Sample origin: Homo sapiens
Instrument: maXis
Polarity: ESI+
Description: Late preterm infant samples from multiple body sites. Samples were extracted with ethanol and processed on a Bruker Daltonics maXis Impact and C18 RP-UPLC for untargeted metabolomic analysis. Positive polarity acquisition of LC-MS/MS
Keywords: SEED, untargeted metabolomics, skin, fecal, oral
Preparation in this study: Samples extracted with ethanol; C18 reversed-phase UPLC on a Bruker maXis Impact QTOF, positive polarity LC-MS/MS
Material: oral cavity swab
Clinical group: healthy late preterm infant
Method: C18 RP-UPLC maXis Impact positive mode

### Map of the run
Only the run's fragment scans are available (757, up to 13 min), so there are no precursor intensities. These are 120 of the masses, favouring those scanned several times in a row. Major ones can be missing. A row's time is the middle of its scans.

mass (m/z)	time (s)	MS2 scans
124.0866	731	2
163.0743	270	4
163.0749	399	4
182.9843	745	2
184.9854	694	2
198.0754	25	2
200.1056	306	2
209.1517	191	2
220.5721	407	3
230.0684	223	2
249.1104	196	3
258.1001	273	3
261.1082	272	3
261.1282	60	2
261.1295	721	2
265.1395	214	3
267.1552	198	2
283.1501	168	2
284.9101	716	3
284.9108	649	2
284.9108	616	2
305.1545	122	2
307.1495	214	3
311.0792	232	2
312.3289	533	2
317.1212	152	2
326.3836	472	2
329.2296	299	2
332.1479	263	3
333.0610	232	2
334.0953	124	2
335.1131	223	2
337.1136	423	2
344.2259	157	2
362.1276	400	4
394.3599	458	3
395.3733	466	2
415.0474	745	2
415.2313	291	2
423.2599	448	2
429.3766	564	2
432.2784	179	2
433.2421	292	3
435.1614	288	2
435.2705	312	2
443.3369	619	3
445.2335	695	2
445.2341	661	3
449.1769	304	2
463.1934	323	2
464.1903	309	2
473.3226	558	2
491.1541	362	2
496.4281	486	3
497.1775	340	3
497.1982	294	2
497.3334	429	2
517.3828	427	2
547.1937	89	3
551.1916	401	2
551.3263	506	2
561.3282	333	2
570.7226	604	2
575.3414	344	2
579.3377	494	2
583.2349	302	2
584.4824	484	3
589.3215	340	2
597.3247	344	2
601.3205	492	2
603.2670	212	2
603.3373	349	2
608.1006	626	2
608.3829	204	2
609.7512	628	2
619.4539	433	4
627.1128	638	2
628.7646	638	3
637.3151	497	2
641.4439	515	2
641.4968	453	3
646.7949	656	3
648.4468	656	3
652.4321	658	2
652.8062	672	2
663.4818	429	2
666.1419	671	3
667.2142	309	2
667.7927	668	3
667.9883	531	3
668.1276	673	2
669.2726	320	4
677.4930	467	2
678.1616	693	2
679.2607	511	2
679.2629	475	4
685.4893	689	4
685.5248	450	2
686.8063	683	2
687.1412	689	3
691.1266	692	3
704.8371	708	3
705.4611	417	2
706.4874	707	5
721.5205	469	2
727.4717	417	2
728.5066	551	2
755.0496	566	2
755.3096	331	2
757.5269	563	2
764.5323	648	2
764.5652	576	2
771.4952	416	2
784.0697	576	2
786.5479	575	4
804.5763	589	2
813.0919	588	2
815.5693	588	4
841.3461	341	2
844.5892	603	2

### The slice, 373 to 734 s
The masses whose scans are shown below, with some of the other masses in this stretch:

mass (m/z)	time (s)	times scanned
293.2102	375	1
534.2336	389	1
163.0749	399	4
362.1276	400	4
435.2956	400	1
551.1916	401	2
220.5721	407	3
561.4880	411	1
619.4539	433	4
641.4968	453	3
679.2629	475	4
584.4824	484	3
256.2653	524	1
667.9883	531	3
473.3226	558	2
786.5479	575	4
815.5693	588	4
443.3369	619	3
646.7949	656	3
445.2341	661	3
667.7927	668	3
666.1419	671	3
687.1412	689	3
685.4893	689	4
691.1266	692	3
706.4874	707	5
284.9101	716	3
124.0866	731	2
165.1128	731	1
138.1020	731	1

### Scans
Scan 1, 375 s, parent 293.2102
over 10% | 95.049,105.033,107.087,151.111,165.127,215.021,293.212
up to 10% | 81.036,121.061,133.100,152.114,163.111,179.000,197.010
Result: Composition C18H29O3+; not identified further.
Peak assignments: 95.049 C6H7O+ (C12H22O2 lost) | 105.033 C7H5O+ (C11H24O2 lost) | 107.087 C8H11+ (C10H18O3 lost) | 133.100 C10H13+ (C8H16O3 lost) | 151.111 C10H15O+ (C8H14O2 lost) | 163.111 C11H15O+ (C7H14O2 lost) | 165.127 C11H17O+ (C7H12O2 lost) | 293.212 precursor

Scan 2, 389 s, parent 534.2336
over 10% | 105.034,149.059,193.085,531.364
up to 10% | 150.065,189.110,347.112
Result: Ion C27H36NO10+, likely [M+NH4]+ of C27H32O10; structure open. Class: Benzene and substituted derivatives.
Peak assignments: 105.034 C7H5O+ | 149.059 C9H9O2+ | 193.085 C11H13O3+
Candidates for C27H32O10 [M+NH4]+, with the chance of each: O=C(CCCC(=O)OCCOCCOC(=O)c1ccccc1)OCCOCCOC(=O)c1ccccc1 (in silico) 0.17 | CC(CC(=O)OCCOCCOC(=O)c1ccccc1)C(=O)OCCOCCOC(=O)c1ccccc1 (in silico) 0.03 | other 0.80

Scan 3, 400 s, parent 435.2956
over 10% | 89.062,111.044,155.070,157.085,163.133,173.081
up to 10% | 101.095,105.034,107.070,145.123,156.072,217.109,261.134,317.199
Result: Formula C22H42O8, ion [M+H]+. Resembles Bis[2-(2-butoxyethoxy)ethyl] hexandioate (CCCCOCCOCCOC(=O)CCCCC(=O)OCCOCCOCCCC) but not peak for peak; possibly an isomer.
Peak assignments: 89.062 C4H9O2+ | 101.095 C6H13O+ | 107.070 C4H11O3+ | 111.044 C6H7O2+ | 145.123 C8H17O2+ | 155.070 C8H11O3+ | 157.085 C8H13O3+ | 163.133 C8H19O3+ | 173.081 C8H13O4+ | 217.109 C10H17O5+ | 261.134 C12H21O6+ (C10H22O2 lost) | 317.199 C16H29O6+ (C6H14O2 lost)

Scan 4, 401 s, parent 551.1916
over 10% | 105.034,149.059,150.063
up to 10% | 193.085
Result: Composition C30H31O10+; not identified further. Class: Benzene and substituted derivatives.
Peak assignments: 105.034 C7H5O+ | 149.059 C9H9O2+ | 193.085 C11H13O3+

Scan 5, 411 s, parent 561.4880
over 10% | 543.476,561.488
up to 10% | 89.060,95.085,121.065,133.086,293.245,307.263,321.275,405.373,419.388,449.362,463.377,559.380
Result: Composition C36H65O4+; not identified further. Class: Fatty Acyls.
Peak assignments: 95.085 C7H11+ | 121.065 C8H9O+ | 293.245 C19H33O2+ | 307.263 C20H35O2+ | 405.373 C27H49O2+ (C9H16O2 lost) | 419.388 C28H51O2+ (C8H14O2 lost) | 449.362 C28H49O4+ (C8H16 lost) | 463.377 C29H51O4+ (C7H14 lost) | 543.476 C36H63O3+ (H2O lost) | 561.488 precursor

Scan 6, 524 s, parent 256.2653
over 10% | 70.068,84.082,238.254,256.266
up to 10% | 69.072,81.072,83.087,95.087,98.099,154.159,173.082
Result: Ion C16H34NO+, likely [M+H]+ of C16H33NO; structure open.
Peak assignments: 83.087 C6H11+ (C10H23NO lost) | 84.082 C5H10N+ (C11H24O lost) | 95.087 C7H11+ | 154.159 C10H20N+ (C6H14O lost) | 238.254 C16H32N+ (H2O lost) | 256.266 precursor

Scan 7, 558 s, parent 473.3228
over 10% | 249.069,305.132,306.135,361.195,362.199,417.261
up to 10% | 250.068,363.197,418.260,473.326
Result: Ion C29H46O3P+, likely [M+H]+ of C29H45O3P; structure open. Class: Benzene and substituted derivatives.
Peak assignments: 305.132 C17H22O3P+ (C12H24 lost) | 361.195 C21H30O3P+ (C8H16 lost) | 417.261 C25H38O3P+ (C4H8 lost)
Candidates for C29H45O3P [M+H]+, with the chance of each: CC(C)(C)c1ccc(OP(C)(=O)Oc2ccc(C(C)(C)C)cc2C(C)(C)C)c(C(C)(C)C)c1 0.25 | bis(2,4-ditert-butylphenyl) methyl phosphite, COP(Oc1ccc(C(C)(C)C)cc1C(C)(C)C)Oc1ccc(C(C)(C)C)cc1C(C)(C)C 0.14 | Cc1cc(C(C)(C)C)c(OP(O)Oc2ccc(C(C)(C)C)cc2C(C)(C)C)c(C(C)(C)C)c1 0.11 | other 0.50

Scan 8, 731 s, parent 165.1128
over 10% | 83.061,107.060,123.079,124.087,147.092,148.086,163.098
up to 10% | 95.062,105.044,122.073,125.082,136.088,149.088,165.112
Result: Tentative composition C8H13N4+.
Peak assignments: 83.061 C4H7N2+ (C4H6N2 lost) | 95.062 C5H7N2+ (C3H6N2 lost) | 105.044 C6H5N2+ (C2H8N2 lost) | 107.060 C6H7N2+ (C2H6N2 lost) | 122.073 C6H8N3+ (C2H5N lost) | 124.087 C6H10N3+ (C2H3N lost) | 125.082 C5H9N4+ (C3H4 lost) | 136.088 C7H10N3+ (CH3N lost) | 148.086 C8H10N3+ (NH3 lost) | 165.112 precursor

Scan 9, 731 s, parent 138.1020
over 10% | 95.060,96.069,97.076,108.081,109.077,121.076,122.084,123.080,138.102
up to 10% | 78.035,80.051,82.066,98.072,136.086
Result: Composition C7H12N3+; not identified further.
Peak assignments: 78.035 C5H4N+ (C2H8N2 lost) | 80.051 C5H6N+ (C2H6N2 lost) | 82.066 C5H8N+ (C2H4N2 lost) | 95.060 C5H7N2+ (C2H5N lost) | 97.076 C5H9N2+ (C2H3N lost) | 98.072 C4H8N3+ (C3H4 lost) | 109.077 C6H9N2+ (CH3N lost) | 121.076 C7H9N2+ (NH3 lost) | 138.102 precursor

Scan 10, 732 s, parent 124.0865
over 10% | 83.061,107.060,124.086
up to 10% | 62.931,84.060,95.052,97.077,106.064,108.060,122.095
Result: Composition C6H10N3+; not identified further.
Peak assignments: 83.061 C4H7N2+ (C2H3N lost) | 97.077 C5H9N2+ (HCN lost) | 107.060 C6H7N2+ (NH3 lost) | 124.086 precursor

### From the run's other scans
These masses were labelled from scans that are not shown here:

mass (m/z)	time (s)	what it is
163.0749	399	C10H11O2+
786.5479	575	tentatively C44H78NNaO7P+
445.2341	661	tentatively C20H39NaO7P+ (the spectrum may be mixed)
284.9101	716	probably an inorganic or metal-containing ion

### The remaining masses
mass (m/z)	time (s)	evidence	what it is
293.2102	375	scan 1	C18H29O3+
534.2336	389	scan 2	probably C27H32O10 [M+NH4]+
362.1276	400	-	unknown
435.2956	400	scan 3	tentatively Bis[2-(2-butoxyethoxy)ethyl] hexandioate or an isomer, C22H42O8 [M+H]+, usually a lab contaminant
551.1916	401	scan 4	C30H31O10+
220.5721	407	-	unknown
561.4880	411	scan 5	C36H65O4+
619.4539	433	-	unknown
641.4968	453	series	likely an ethoxylated polymer, in a series 44.026 Da apart in neutral mass
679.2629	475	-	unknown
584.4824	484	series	likely an ethoxylated polymer, in a series 44.026 Da apart in neutral mass
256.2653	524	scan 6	probably C16H33NO [M+H]+
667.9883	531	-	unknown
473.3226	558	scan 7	probably C29H45O3P [M+H]+
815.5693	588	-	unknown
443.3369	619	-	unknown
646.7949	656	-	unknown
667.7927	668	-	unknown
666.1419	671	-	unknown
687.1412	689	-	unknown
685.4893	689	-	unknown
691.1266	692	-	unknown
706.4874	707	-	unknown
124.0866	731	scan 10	C6H10N3+
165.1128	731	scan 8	tentatively C8H13N4+
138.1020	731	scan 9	C7H12N3+